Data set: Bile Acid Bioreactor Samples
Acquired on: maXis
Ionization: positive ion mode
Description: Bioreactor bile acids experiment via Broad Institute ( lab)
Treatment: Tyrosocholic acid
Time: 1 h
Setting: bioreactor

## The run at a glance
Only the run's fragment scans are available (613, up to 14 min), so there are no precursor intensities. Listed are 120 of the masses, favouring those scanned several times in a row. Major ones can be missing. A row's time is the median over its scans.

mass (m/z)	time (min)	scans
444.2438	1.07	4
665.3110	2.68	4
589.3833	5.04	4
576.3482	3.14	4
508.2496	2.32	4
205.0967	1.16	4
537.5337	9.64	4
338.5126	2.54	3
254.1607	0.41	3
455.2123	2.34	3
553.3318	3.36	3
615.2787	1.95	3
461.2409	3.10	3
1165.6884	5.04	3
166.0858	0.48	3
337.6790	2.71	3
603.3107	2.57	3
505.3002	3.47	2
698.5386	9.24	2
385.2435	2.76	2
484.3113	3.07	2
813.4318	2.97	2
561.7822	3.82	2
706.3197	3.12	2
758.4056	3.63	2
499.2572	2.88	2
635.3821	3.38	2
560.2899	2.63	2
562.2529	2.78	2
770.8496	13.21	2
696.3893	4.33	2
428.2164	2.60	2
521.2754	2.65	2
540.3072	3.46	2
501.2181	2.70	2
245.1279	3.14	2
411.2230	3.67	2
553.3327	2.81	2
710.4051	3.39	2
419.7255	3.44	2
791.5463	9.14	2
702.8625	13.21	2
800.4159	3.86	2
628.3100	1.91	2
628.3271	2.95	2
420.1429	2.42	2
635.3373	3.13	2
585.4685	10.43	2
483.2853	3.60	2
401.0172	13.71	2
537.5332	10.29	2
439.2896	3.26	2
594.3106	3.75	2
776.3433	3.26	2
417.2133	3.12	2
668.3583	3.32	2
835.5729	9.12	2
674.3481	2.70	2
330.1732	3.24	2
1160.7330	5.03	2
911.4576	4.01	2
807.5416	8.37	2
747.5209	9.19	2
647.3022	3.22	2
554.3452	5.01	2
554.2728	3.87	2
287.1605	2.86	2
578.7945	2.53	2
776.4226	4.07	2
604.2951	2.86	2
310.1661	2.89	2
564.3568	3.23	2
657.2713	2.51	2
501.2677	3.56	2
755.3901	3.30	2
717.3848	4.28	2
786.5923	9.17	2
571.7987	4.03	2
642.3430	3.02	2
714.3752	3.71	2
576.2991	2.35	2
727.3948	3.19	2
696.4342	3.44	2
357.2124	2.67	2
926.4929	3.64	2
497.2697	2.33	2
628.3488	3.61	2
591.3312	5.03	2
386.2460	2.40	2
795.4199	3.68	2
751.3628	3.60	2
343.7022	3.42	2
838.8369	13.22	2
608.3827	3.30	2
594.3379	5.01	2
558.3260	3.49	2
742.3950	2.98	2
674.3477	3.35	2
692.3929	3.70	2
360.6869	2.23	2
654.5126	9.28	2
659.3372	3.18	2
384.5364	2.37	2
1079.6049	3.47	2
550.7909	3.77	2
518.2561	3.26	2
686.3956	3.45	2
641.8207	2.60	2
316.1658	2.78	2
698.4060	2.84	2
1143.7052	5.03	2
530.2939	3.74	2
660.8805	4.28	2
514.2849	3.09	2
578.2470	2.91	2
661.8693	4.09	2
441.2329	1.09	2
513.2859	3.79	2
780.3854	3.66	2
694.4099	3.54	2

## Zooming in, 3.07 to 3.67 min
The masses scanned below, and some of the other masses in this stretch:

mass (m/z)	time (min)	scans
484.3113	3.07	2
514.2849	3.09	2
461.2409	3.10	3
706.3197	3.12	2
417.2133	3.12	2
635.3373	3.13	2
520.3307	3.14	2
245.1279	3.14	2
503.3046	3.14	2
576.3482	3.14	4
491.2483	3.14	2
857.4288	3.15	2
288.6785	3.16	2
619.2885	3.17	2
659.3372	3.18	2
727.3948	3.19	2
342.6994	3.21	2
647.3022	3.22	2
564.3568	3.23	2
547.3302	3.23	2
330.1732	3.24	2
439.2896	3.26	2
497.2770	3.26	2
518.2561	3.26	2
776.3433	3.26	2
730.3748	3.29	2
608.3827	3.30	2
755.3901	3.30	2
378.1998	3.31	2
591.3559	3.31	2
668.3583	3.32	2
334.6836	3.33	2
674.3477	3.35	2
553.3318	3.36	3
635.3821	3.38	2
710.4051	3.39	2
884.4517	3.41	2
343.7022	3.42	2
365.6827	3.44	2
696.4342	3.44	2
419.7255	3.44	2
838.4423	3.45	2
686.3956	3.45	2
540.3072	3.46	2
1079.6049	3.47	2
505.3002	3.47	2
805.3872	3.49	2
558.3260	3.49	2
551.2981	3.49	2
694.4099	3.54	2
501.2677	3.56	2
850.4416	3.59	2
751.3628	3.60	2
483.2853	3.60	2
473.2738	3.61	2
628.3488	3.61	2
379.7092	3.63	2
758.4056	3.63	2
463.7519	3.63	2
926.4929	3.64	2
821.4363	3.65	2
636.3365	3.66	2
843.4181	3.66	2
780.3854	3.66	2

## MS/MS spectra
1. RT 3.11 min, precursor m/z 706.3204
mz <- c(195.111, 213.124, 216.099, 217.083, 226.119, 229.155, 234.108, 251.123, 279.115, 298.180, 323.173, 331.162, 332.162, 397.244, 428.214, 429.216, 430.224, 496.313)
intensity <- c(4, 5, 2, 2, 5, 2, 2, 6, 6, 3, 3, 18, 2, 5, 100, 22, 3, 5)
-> C32H48N7O9S+; most likely C32H47N7O9S as [M+H]+. No structure assigned. (p = 0.99).
Annotated peaks: 213.124 = C10H17N2O3+; 226.119 = C10H16N3O3+
Ranked candidates for C32H47N7O9S [M+H]+: CSCCC(N)C(=O)NC(Cc1ccccc1)C(=O)N1CCCC1C(=O)N1CCCC1C(=O)NC(CCC(N)=O)C(=O)NC(CO)C(=O)O (in silico), p=0.21; not listed, p=0.79

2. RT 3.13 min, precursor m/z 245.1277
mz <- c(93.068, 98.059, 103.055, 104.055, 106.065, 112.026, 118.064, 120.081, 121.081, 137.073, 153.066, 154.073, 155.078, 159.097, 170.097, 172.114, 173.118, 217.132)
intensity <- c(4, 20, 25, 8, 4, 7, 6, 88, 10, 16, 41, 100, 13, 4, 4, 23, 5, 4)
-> The ion is C14H17N2O2+. (p = 1.00). Class: Carboxylic acids and derivatives.
Annotated peaks: 98.059 = C5H8NO+; 103.055 = C8H7+; 106.065 = C7H8N+; 118.064 = C8H8N+; 120.081 = C8H10N+; 153.066 = C7H9N2O2+ loss of C7H8; 172.114 = C12H14N+ loss of C2H3NO2; 217.132 = C13H17N2O+ loss of CO

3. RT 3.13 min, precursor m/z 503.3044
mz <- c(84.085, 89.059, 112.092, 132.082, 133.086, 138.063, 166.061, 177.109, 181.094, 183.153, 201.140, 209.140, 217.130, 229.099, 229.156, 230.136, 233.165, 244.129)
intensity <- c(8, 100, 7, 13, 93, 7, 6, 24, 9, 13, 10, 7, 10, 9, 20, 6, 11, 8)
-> Likely undecaethylene glycol, OCCOCCOCCOCCOCCOCCOCCOCCOCCOCCOCCO (C22H46O12, [M+H]+). (p = 0.85). Class: Organooxygen compounds.
Annotated peaks: 89.059 = C4H9O2+; 133.086 = C6H13O3+; 209.140 = C9H21O5+; 229.099 = C18H13+
Ranked candidates for C22H46O12 [M+H]+: undecaethylene glycol, OCCOCCOCCOCCOCCOCCOCCOCCOCCOCCOCCO, p=0.85; not listed, p=0.15

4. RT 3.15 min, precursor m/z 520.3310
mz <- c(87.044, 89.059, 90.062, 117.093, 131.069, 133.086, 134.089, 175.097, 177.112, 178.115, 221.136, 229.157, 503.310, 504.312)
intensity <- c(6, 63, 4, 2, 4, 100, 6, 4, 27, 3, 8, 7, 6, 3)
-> Appears at about the same time as scan 3, and the two masses fit one molecule, C22H46O12, as [M+H]+ there and [M+NH4]+ here. Level 2: undecaethylene glycol | C22H46O12 | [M+NH4]+ | OCCOCCOCCOCCOCCOCCOCCOCCOCCOCCOCCO.
Annotated peaks: 87.044 = C4H7O2+; 89.059 = C4H9O2+; 131.069 = C6H11O3+; 133.086 = C6H13O3+; 175.097 = C8H15O4+; 177.112 = C8H17O4+; 221.136 = C10H21O5+; 503.310 = C22H47O12+ loss of NH3

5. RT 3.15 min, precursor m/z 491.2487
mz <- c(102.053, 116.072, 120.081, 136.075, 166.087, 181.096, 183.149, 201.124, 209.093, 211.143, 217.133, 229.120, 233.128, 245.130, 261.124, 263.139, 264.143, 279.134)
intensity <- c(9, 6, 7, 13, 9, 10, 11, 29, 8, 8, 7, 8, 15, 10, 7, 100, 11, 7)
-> C24H35N4O7+; most likely C24H34N4O7 as [M+H]+. No structure assigned. (p = 0.98). Class: Carboxylic acids and derivatives.
Annotated peaks: 116.072 = C5H10NO2+; 120.081 = C8H10N+; 136.075 = C8H10NO+; 166.087 = C9H12NO2+; 181.096 = C9H13N2O2+; 183.149 = C10H19N2O+; 201.124 = C9H17N2O3+; 209.093 = C10H13N2O3+; 211.143 = C11H19N2O2+; 217.133 = C13H17N2O+; 233.128 = C13H17N2O2+; 263.139 = C14H19N2O3+; 279.134 = C14H19N2O4+
Ranked candidates for C24H34N4O7 [M+H]+: CCC(C)C(NC(=O)C(N)CC(=O)O)C(=O)N1CCCC1C(=O)NC(Cc1ccccc1)C(=O)O, p=0.14; CC(C)C(NC(=O)C(N)CCC(=O)O)C(=O)N1CCCC1C(=O)NC(Cc1ccccc1)C(=O)O (in silico), p=0.12; not listed, p=0.74

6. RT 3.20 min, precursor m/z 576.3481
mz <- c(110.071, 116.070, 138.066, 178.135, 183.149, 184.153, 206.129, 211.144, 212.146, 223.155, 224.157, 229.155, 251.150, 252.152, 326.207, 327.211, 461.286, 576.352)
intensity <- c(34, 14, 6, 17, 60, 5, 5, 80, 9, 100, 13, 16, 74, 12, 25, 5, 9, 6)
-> C28H46N7O6+; most likely C28H45N7O6 as [M+H]+. No structure assigned. (p = 0.97). Class: Polypeptides.
Annotated peaks: 110.071 = C5H8N3+; 116.070 = C5H10NO2+; 138.066 = C6H8N3O+; 178.135 = C10H16N3+; 183.149 = C10H19N2O+; 206.129 = C11H16N3O+; 211.144 = C11H19N2O2+; 229.155 = C11H21N2O3+; 576.352 = C28H46N7O6+ (precursor)

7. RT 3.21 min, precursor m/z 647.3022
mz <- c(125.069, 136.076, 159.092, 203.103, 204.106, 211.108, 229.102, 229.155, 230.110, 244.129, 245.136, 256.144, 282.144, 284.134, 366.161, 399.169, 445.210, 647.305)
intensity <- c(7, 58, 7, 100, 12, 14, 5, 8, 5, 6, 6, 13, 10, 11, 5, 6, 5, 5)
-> C30H43N6O10+; most likely C30H42N6O10 as [M+H]+. No structure assigned. (p = 0.93). Class: Polypeptides.
Annotated peaks: 136.076 = C8H10NO+; 159.092 = C10H11N2+; 211.108 = C10H15N2O3+; 229.155 = C11H21N2O3+; 244.129 = C10H18N3O4+; 256.144 = C15H18N3O+; 366.161 = C12H24N5O8+; 647.305 = C30H43N6O10+ (precursor)
Ranked candidates for C30H42N6O10 [M+H]+: CC(NC(=O)C(NC(=O)C1CCC(=O)N1)C(C)C)C(=O)NC(Cc1ccc(O)cc1)C(=O)N1CCCC1C(=O)NC(CO)C(=O)O (in silico), p=0.17; not listed, p=0.83

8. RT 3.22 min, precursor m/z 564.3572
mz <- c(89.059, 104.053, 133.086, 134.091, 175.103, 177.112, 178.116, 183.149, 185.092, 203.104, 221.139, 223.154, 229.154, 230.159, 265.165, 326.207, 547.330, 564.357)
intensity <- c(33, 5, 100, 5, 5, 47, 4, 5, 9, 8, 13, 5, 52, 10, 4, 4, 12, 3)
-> C24H50O13, seen as [M+NH4]+; assigned to dodecaethylene glycol, OCCOCCOCCOCCOCCOCCOCCOCCOCCOCCOCCOCCO. (p = 0.90). Class: Organooxygen compounds.
Annotated peaks: 89.059 = C4H9O2+; 133.086 = C6H13O3+; 177.112 = C8H17O4+; 221.139 = C10H21O5+; 223.154 = C10H23O5+; 265.165 = C12H25O6+; 547.330 = C24H51O13+ loss of NH3; 564.357 = C24H54NO13+ (precursor)
Ranked candidates for C24H50O13 [M+NH4]+: dodecaethylene glycol, OCCOCCOCCOCCOCCOCCOCCOCCOCCOCCOCCOCCO, p=0.90; not listed, p=0.10

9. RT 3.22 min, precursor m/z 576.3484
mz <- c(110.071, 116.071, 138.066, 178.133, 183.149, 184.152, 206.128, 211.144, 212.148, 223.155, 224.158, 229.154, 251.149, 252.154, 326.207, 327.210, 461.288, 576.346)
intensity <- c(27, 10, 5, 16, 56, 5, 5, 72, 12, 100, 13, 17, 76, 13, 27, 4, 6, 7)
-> C28H46N7O6+; most likely C28H45N7O6 as [M+H]+. No structure assigned. (p = 1.00). Class: Polypeptides.
Annotated peaks: 110.071 = C5H8N3+; 116.071 = C5H10NO2+; 138.066 = C6H8N3O+; 178.133 = C10H16N3+; 183.149 = C10H19N2O+; 206.128 = C11H16N3O+; 211.144 = C11H19N2O2+; 229.154 = C11H21N2O3+; 576.346 = C28H46N7O6+ (precursor)
Ranked candidates for C28H45N7O6 [M+H]+: CC(C)CC(NC(=O)C1CCCN1C(=O)C(CC(C)C)NC(=O)C(N)Cc1cnc[nH]1)C(=O)N1CCCC1C(=O)O, p=0.13; CCC(C)C(NC(=O)C1CCCN1C(=O)C(NC(=O)C(N)Cc1cnc[nH]1)C(C)CC)C(=O)N1CCCC1C(=O)O (in silico), p=0.04; CCC(C)C(NC(=O)C(N)Cc1cnc[nH]1)C(=O)N1CCCC1C(=O)NC(CC(C)C)C(=O)N1CCCC1C(=O)O (in silico), p=0.03; not listed, p=0.80

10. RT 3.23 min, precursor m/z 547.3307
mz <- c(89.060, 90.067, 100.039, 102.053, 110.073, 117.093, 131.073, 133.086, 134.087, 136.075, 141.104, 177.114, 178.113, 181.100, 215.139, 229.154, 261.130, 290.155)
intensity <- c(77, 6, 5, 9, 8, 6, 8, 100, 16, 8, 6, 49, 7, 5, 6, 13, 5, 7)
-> Elutes with scan 8, and the two masses fit one molecule, C24H50O13, as [M+NH4]+ there and [M+H]+ here. Likely dodecaethylene glycol, OCCOCCOCCOCCOCCOCCOCCOCCOCCOCCOCCOCCO (C24H50O13, [M+H]+). (p = 0.85). Class: Organooxygen compounds.
Annotated peaks: 89.060 = C4H9O2+; 133.086 = C6H13O3+; 177.114 = C8H17O4+; 181.100 = C14H13+
Ranked candidates for C24H50O13 [M+H]+: dodecaethylene glycol, OCCOCCOCCOCCOCCOCCOCCOCCOCCOCCOCCOCCO, p=0.85; OCCOCCOCCOCCOCCOCCCCOCCOCCOCCOCCOCCOO, p=0.04; not listed, p=0.11

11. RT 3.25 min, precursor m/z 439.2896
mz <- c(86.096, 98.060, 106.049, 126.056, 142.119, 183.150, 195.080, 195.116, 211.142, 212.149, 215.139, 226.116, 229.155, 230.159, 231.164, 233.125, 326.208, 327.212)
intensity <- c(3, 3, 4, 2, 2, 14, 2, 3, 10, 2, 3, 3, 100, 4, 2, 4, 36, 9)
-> C22H39N4O5+; most likely C22H38N4O5 as [M+H]+. No structure assigned. (p = 0.97). Class: Polypeptides.
Annotated peaks: 183.150 = C10H19N2O+; 229.155 = C11H21N2O3+
Ranked candidates for C22H38N4O5 [M+H]+: CC(C)CC(N)C(=O)N1CCCC1C(=O)N1CCCC1C(=O)NC(CC(C)C)C(=O)O, p=0.13; CCC(C)C(N)C(=O)N1CCCC1C(=O)N1CCCC1C(=O)NC(CC(C)C)C(=O)O (in silico), p=0.06; CCC(C)C(N)C(=O)N1CCCC1C(=O)N1CCCC1C(=O)NC(C(=O)O)C(C)CC (in silico), p=0.05; CCC(C)C(NC(=O)C1CCCN1C(=O)C1CCCN1C(=O)C(N)CC(C)C)C(=O)O (in silico), p=0.04; not listed, p=0.72

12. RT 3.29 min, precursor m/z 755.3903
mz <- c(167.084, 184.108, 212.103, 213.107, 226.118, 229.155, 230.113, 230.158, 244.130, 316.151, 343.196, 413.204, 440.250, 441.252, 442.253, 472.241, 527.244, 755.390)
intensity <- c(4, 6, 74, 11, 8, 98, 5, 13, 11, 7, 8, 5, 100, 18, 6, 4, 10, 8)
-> C33H55N8O12+; most likely C33H54N8O12 as [M+H]+. No structure assigned. (p = 0.99).
Annotated peaks: 167.084 = C13H11+; 184.108 = C8H14N3O2+; 212.103 = C9H14N3O3+; 226.118 = C10H16N3O3+; 229.155 = C11H21N2O3+; 755.390 = C33H55N8O12+ (precursor)

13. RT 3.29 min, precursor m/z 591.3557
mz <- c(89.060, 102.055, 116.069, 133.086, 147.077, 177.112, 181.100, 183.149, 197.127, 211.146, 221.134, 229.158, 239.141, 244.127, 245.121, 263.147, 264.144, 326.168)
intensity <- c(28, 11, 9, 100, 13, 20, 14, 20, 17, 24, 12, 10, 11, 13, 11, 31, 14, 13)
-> Likely HO-PEG13-OH, OCCOCCOCCOCCOCCOCCOCCOCCOCCOCCOCCOCCOCCO (C26H54O14, [M+H]+). (p = 0.85). Class: Organooxygen compounds.
Annotated peaks: 89.060 = C4H9O2+; 133.086 = C6H13O3+; 177.112 = C8H17O4+; 181.100 = C14H13+; 211.146 = C16H19+; 221.134 = C17H17+; 229.158 = C16H21O+; 239.141 = C17H19O+; 263.147 = C12H23O6+
Ranked candidates for C26H54O14 [M+H]+: HO-PEG13-OH, OCCOCCOCCOCCOCCOCCOCCOCCOCCOCCOCCOCCOCCO, p=0.85; not listed, p=0.15

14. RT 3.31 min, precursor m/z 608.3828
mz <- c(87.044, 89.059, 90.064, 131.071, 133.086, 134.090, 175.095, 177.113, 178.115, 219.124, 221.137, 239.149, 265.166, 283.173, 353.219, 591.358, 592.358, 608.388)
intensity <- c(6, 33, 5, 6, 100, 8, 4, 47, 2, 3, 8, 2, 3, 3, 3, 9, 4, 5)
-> Elutes with scan 13, and the two masses fit one molecule, C26H54O14, as [M+H]+ there and [M+NH4]+ here. [M+NH4]+ of C26H54O14. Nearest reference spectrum HO-PEG13-OH, OCCOCCOCCOCCOCCOCCOCCOCCOCCOCCOCCOCCOCCO; the fit is partial, so an isomer is as likely.
Annotated peaks: 87.044 = C4H7O2+; 89.059 = C4H9O2+; 133.086 = C6H13O3+; 177.113 = C8H17O4+; 219.124 = C10H19O5+; 221.137 = C10H21O5+; 265.166 = C12H25O6+; 592.358 = C25H54NO14+ loss of CH4; 608.388 = C26H58NO14+ (precursor)

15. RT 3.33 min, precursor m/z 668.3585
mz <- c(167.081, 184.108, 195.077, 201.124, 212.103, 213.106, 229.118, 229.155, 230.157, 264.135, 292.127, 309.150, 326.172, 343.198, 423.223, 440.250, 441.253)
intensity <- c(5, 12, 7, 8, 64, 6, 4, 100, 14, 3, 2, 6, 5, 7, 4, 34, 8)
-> C30H50N7O10+; most likely C30H49N7O10 as [M+H]+. No structure assigned. (p = 1.00). Class: Peptidomimetics.
Annotated peaks: 167.081 = C8H11N2O2+; 184.108 = C8H14N3O2+; 195.077 = C9H11N2O3+; 201.124 = C9H17N2O3+; 212.103 = C9H14N3O3+; 229.155 = C11H21N2O3+

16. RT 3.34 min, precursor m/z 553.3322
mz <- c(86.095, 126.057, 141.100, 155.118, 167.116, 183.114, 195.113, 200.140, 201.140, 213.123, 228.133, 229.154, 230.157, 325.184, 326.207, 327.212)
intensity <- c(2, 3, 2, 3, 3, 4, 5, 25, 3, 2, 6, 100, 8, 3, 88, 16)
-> C26H45N6O7+; most likely C26H44N6O7 as [M+H]+. No structure assigned. (p = 0.99). Class: Polypeptides.
Annotated peaks: 183.114 = C9H15N2O2+; 195.113 = C10H15N2O2+; 200.140 = C9H18N3O2+; 228.133 = C10H18N3O3+; 229.154 = C11H21N2O3+

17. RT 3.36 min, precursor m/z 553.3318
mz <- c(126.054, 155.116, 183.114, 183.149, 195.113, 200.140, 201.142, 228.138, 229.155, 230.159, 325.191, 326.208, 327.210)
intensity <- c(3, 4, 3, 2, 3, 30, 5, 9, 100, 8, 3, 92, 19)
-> C26H45N6O7+; most likely C26H44N6O7 as [M+H]+. No structure assigned. (p = 0.99). Class: Polypeptides.
Annotated peaks: 200.140 = C9H18N3O2+; 228.138 = C15H18NO+; 229.155 = C11H21N2O3+

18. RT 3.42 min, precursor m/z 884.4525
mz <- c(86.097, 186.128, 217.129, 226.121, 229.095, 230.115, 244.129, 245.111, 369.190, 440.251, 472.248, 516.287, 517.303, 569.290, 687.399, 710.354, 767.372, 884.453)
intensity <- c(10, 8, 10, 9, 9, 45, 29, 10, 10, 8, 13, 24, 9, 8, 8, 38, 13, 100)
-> Fragments with one fitting formula: 86.097 C5H12N+. Often a marker: 86.097 (leucine or isoleucine immonium); isomers are possible. No confident formula. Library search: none.

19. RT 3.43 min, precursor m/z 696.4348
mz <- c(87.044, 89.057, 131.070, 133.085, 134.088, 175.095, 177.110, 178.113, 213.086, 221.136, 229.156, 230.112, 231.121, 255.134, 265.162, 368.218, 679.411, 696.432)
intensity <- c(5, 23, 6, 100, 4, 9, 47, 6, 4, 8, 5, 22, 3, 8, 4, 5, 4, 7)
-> Likely HO-PEG15-OH, OCCOCCOCCOCCOCCOCCOCCOCCOCCOCCOCCOCCOCCOCCOCCO (C30H62O16, [M+NH4]+). (p = 0.71).
Annotated peaks: 87.044 = C4H7O2+; 131.070 = C6H11O3+; 133.085 = C6H13O3+; 175.095 = C8H15O4+; 177.110 = C8H17O4+; 221.136 = C10H21O5+; 679.411 = C30H63O16+ loss of NH3; 696.432 = C30H66NO16+ (precursor)
Ranked candidates for C30H62O16 [M+NH4]+: HO-PEG15-OH, OCCOCCOCCOCCOCCOCCOCCOCCOCCOCCOCCOCCOCCOCCOCCO, p=0.71; not listed, p=0.29

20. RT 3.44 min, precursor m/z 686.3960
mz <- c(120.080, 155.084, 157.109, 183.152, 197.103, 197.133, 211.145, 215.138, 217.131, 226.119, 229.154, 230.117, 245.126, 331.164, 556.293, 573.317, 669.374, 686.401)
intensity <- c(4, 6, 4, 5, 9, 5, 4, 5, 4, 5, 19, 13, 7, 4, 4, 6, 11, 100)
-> [M+H]+ of C33H51N9O7; a weak lead is CCC(C)C(NC(=O)C1CCCN1C(=O)C(Cc1ccccc1)NC(=O)C1CCCN1C(=O)CNC(=O)C(N)CCCNC(=N)N)C(=O)O or something close to it. (p = 0.65). Class: Polypeptides. A better scan would help confirm this.
Annotated peaks: 120.080 = C8H10N+; 155.084 = C12H11+; 157.109 = C6H13N4O+; 197.133 = C15H17+; 211.145 = C11H19N2O2+; 217.131 = C8H17N4O3+; 226.119 = C10H16N3O3+; 669.374 = C33H49N8O7+ loss of NH3; 686.401 = C33H52N9O7+ (precursor)

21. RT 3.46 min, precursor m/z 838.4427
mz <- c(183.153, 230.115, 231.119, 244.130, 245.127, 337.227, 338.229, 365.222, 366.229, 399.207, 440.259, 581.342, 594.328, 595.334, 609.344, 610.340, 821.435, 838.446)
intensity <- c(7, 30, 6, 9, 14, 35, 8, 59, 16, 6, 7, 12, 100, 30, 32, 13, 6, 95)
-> [M+H]+ of C41H59N9O10; a weak lead is CCC(C)C(NC(=O)C1CCCN1C(=O)CNC(=O)C1CCCN1C(=O)C(Cc1ccccc1)NC(=O)C1CCCN1)C(=O)N1CCCC1C(=O)NC(CC(N)=O)C(=O)O or something close to it. (p = 0.51) Class: Peptidomimetics.

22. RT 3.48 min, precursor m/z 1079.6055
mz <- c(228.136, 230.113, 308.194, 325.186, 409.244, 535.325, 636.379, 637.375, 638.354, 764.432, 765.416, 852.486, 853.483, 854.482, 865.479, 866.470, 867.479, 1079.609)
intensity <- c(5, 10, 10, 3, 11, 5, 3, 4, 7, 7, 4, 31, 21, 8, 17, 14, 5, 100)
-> [M+H]+ of C49H82N12O15; a weak lead is CCC(C)C(NC(=O)C(N)CC(N)=O)C(=O)N1CCCC1C(=O)N1CCCC1C(=O)NC(CC(C)C)C(=O)NC(C(=O)NC(CCC(N)=O)C(=O)NC(C(=O)N1CCCC1C(=O)NC(C(=O)O)C(C)C)C(C)O)C(C)O or something close to it. (p = 0.52) Class: Polypeptides.

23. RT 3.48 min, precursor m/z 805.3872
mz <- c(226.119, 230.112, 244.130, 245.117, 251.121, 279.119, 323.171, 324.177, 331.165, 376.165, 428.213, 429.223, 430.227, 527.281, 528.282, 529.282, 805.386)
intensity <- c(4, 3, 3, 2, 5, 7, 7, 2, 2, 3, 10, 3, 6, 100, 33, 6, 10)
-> C37H57N8O10S+; most likely C37H56N8O10S as [M+H]+. No structure assigned. (p = 0.84).
Ranked candidates for C37H56N8O10S [M+H]+: CSCCC(N)C(=O)NC(Cc1ccccc1)C(=O)N1CCCC1C(=O)N1CCCC1C(=O)NC(CCC(N)=O)C(=O)NC(CO)C(=O)NC(C(=O)O)C(C)C (in silico), p=0.21; not listed, p=0.79

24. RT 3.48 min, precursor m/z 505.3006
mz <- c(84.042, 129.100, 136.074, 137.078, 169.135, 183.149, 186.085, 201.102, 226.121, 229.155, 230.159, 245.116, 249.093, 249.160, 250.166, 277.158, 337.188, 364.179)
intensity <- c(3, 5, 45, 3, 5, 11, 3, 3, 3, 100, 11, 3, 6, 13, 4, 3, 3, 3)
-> [M+H]+ of C26H40N4O6; a weak lead is CCC(C)C(NC(=O)C1CCCN1C(=O)C(NC(=O)C(N)Cc1ccc(O)cc1)C(C)CC)C(=O)O or something close to it. (p = 0.52).
Annotated peaks: 129.100 = C6H13N2O+; 169.135 = C9H17N2O+; 183.149 = C10H19N2O+; 229.155 = C11H21N2O3+; 249.093 = C17H13O2+; 249.160 = C14H21N2O2+
Ranked candidates for C26H40N4O6 [M+H]+: CCC(C)C(NC(=O)C1CCCN1C(=O)C(NC(=O)C(N)Cc1ccc(O)cc1)C(C)CC)C(=O)O, p=0.38; CCC(C)C(NC(=O)C1CCCN1C(=O)C(CC(C)C)NC(=O)C(N)Cc1ccc(O)cc1)C(=O)O (in silico), p=0.03; CCC(C)C(NC(=O)C(N)Cc1ccc(O)cc1)C(=O)N1CCCC1C(=O)NC(CC(C)C)C(=O)O (in silico), p=0.03; not listed, p=0.56

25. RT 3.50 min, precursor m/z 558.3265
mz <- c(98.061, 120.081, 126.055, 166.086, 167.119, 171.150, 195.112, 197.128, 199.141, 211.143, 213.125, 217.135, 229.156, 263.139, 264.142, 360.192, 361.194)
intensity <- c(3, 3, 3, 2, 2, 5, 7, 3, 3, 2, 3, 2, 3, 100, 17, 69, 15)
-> [M+H]+ of C29H43N5O6; probably CC(C)C(N)C(=O)NC(C(=O)N1CCCC1C(=O)N1CCCC1C(=O)NC(Cc1ccccc1)C(=O)O)C(C)C or a near isomer. (p = 0.77). Class: Polypeptides.
Annotated peaks: 171.150 = C9H19N2O+; 195.112 = C10H15N2O2+; 263.139 = C14H19N2O3+

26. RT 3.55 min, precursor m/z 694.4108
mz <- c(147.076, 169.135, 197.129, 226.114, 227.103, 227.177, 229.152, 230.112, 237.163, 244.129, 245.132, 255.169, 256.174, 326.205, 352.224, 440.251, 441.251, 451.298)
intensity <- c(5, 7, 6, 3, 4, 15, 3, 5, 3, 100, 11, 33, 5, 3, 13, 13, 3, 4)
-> C33H56N7O9+; most likely C33H55N7O9 as [M+H]+. No structure assigned. (p = 0.75).
Annotated peaks: 147.076 = C5H11N2O3+; 169.135 = C9H17N2O+; 197.129 = C10H17N2O2+

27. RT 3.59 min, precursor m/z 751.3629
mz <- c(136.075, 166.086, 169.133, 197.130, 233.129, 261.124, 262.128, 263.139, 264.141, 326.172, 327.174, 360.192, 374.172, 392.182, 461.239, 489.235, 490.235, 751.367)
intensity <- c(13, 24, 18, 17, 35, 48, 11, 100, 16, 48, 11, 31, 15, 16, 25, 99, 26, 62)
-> [M+H]+ of C38H50N6O10; probably CC(C)C(NC(=O)C1CCCN1C(=O)C(N)Cc1ccc(O)cc1)C(=O)NC(CCC(=O)O)C(=O)N1CCCC1C(=O)NC(Cc1ccccc1)C(=O)O or a near isomer. (p = 0.77). Class: Carboxylic acids and derivatives.
Annotated peaks: 136.075 = C8H10NO+; 166.086 = C9H12NO2+; 169.133 = C9H17N2O+; 197.130 = C10H17N2O2+; 233.129 = C13H17N2O2+; 261.124 = C14H17N2O3+; 263.139 = C14H19N2O3+; 751.367 = C38H51N6O10+ (precursor)

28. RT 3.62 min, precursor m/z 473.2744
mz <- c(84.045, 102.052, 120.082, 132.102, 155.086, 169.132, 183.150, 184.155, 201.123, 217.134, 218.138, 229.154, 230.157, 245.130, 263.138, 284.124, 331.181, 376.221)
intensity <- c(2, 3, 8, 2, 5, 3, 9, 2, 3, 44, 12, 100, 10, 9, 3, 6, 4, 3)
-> C25H37N4O5+; most likely C25H36N4O5 as [M+H]+. No structure assigned. (p = 0.96). Class: Polypeptides.
Annotated peaks: 120.082 = C8H10N+; 155.086 = C12H11+; 183.150 = C10H19N2O+; 217.134 = C13H17N2O+; 229.154 = C11H21N2O3+; 284.124 = C12H18N3O5+
Ranked candidates for C25H36N4O5 [M+H]+: CCC(C)C(NC(=O)C1CCCN1C(=O)C(Cc1ccccc1)NC(=O)C1CCCN1)C(=O)O (in silico), p=0.19; CC(C)CC(NC(=O)C1CCCN1C(=O)C(Cc1ccccc1)NC(=O)C1CCCN1)C(=O)O (in silico), p=0.03; not listed, p=0.78

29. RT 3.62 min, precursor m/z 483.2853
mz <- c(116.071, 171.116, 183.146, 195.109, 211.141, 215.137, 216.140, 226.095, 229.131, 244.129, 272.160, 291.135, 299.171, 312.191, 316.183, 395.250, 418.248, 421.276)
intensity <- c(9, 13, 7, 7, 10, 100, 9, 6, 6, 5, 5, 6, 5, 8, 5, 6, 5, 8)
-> Fragments with one fitting formula: 116.071 C5H10NO2+. Candidate ion formulas, none certain: C28H39N2O5+, score 0.14. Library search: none.

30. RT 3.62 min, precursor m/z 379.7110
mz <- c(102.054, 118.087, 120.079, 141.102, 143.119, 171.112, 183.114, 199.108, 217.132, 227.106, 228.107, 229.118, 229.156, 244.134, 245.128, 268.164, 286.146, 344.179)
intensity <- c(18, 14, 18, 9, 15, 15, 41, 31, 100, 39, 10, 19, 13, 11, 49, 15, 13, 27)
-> Fragments with one fitting formula: 118.087 C5H12NO2+, 102.054 C4H8NO2+. No confident formula. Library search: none.

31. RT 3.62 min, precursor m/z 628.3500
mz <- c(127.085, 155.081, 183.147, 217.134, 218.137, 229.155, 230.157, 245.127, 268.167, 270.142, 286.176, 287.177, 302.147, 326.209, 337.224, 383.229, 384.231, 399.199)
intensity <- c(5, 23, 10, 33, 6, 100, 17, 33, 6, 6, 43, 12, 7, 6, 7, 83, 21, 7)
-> Tentative composition C32H47N6O7+. The selected precursor is its M+1 isotope peak. (p = 0.66)

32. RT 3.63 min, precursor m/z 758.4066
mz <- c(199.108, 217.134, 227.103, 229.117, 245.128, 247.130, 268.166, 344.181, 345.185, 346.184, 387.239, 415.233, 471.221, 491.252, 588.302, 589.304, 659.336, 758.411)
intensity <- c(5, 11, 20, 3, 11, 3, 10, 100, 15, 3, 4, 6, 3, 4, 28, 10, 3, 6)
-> C37H56N7O10+; most likely C37H55N7O10 as [M+H]+. No structure assigned. (p = 0.88). Class: Carboxylic acids and derivatives.
Annotated peaks: 199.108 = C9H15N2O3+; 217.134 = C13H17N2O+; 245.128 = C14H17N2O2+; 268.166 = C13H22N3O3+; 758.411 = C37H56N7O10+ (precursor)
Ranked candidates for C37H55N7O10 [M+H]+: CC(NC(=O)C(N)C(C)C)C(=O)N1CCCC1C(=O)NC(Cc1ccccc1)C(=O)N1CCCC1C(=O)NC(CCC(=O)O)C(=O)NC(C(=O)O)C(C)C (in silico), p=0.22; not listed, p=0.78

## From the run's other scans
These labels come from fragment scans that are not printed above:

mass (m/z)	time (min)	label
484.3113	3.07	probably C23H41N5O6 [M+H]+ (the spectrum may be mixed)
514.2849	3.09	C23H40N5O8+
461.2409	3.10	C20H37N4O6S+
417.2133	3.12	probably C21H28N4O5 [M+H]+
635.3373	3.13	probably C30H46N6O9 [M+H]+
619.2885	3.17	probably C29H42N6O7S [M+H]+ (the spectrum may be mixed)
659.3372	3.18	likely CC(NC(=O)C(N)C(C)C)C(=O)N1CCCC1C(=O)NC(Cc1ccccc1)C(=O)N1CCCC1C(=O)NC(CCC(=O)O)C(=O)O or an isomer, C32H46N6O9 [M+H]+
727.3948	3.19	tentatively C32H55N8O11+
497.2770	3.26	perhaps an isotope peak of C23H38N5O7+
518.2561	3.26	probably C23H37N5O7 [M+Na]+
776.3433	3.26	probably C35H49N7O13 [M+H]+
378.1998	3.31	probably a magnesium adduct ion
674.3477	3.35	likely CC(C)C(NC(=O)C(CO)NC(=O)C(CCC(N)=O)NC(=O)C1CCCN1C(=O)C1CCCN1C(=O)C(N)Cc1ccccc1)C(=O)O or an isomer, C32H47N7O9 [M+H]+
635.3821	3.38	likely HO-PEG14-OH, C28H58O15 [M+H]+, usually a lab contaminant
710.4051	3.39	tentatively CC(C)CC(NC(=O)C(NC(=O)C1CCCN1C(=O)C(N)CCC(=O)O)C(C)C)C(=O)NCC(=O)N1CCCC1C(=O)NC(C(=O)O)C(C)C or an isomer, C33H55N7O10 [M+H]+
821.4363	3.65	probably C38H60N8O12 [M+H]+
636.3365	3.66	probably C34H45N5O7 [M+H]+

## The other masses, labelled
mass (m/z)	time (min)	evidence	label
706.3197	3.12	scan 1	probably C32H47N7O9S [M+H]+
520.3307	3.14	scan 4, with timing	probably [M+NH4]+ of the molecule that gives 503.3046 (likely undecaethylene glycol), usually a lab contaminant
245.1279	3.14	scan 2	C14H17N2O2+
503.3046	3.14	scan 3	likely undecaethylene glycol, C22H46O12 [M+H]+, usually a lab contaminant
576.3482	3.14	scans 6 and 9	probably C28H45N7O6 [M+H]+
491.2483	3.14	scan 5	probably C24H34N4O7 [M+H]+
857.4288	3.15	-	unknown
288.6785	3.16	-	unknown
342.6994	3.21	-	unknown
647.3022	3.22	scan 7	probably C30H42N6O10 [M+H]+
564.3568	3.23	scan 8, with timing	probably [M+NH4]+ of the molecule that gives 547.3302 (likely dodecaethylene glycol), usually a lab contaminant
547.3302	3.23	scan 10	likely dodecaethylene glycol, C24H50O13 [M+H]+, usually a lab contaminant
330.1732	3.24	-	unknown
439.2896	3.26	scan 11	probably C22H38N4O5 [M+H]+
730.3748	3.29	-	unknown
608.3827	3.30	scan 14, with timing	probably [M+NH4]+ of the molecule that gives 591.3559 (likely HO-PEG13-OH), usually a lab contaminant
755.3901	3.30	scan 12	probably C33H54N8O12 [M+H]+
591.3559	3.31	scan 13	likely HO-PEG13-OH, C26H54O14 [M+H]+, usually a lab contaminant
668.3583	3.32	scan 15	probably C30H49N7O10 [M+H]+
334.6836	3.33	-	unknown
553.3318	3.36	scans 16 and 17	probably C26H44N6O7 [M+H]+
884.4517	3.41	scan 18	unknown
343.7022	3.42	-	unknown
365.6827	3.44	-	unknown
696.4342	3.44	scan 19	likely HO-PEG15-OH, C30H62O16 [M+NH4]+, usually a lab contaminant
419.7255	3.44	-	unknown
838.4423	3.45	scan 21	tentatively CCC(C)C(NC(=O)C1CCCN1C(=O)CNC(=O)C1CCCN1C(=O)C(Cc1ccccc1)NC(=O)C1CCCN1)C(=O)N1CCCC1C(=O)NC(CC(N)=O)C(=O)O or an isomer, C41H59N9O10 [M+H]+
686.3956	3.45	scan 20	tentatively CCC(C)C(NC(=O)C1CCCN1C(=O)C(Cc1ccccc1)NC(=O)C1CCCN1C(=O)CNC(=O)C(N)CCCNC(=N)N)C(=O)O or an isomer, C33H51N9O7 [M+H]+
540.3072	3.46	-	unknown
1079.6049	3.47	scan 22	tentatively CCC(C)C(NC(=O)C(N)CC(N)=O)C(=O)N1CCCC1C(=O)N1CCCC1C(=O)NC(CC(C)C)C(=O)NC(C(=O)NC(CCC(N)=O)C(=O)NC(C(=O)N1CCCC1C(=O)NC(C(=O)O)C(C)C)C(C)O)C(C)O or an isomer, C49H82N12O15 [M+H]+
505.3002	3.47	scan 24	tentatively CCC(C)C(NC(=O)C1CCCN1C(=O)C(NC(=O)C(N)Cc1ccc(O)cc1)C(C)CC)C(=O)O or an isomer, C26H40N4O6 [M+H]+
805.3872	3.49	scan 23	probably C37H56N8O10S [M+H]+
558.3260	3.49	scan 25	likely CC(C)C(N)C(=O)NC(C(=O)N1CCCC1C(=O)N1CCCC1C(=O)NC(Cc1ccccc1)C(=O)O)C(C)C or an isomer, C29H43N5O6 [M+H]+
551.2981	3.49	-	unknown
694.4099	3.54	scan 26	probably C33H55N7O9 [M+H]+
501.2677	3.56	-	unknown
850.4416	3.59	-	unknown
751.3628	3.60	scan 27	likely CC(C)C(NC(=O)C1CCCN1C(=O)C(N)Cc1ccc(O)cc1)C(=O)NC(CCC(=O)O)C(=O)N1CCCC1C(=O)NC(Cc1ccccc1)C(=O)O or an isomer, C38H50N6O10 [M+H]+
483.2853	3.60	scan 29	unknown
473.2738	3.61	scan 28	probably C25H36N4O5 [M+H]+
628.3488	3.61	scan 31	perhaps an isotope peak of C32H47N6O7+
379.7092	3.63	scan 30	unknown
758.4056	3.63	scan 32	probably C37H55N7O10 [M+H]+
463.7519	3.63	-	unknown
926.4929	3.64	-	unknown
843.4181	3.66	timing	probably [M+Na]+ of the molecule that gives 821.4363 (C38H60N8O12)
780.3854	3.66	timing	probably [M+Na]+ of the molecule that gives 758.4056 (C37H55N7O10)

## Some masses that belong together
- At 3.14 min, 2 masses probably come from one molecule, likely undecaethylene glycol (C22H46O12), usually a lab contaminant: 503.3046 [M+H]+ and 520.3307 [M+NH4]+.
- At 3.23 min, 2 masses probably come from one molecule, likely dodecaethylene glycol (C24H50O13), usually a lab contaminant: 547.3302 [M+H]+ and 564.3568 [M+NH4]+.
- At 3.31 min, 2 masses probably come from one molecule, likely HO-PEG13-OH (C26H54O14), usually a lab contaminant: 591.3559 [M+H]+ and 608.3827 [M+NH4]+.
- At 3.63 min, 2 masses probably come from one molecule, C37H55N7O10: 758.4056 [M+H]+ and 780.3854 [M+Na]+.
- At 3.65 min, 2 masses probably come from one molecule, C38H60N8O12: 821.4363 [M+H]+ and 843.4181 [M+Na]+.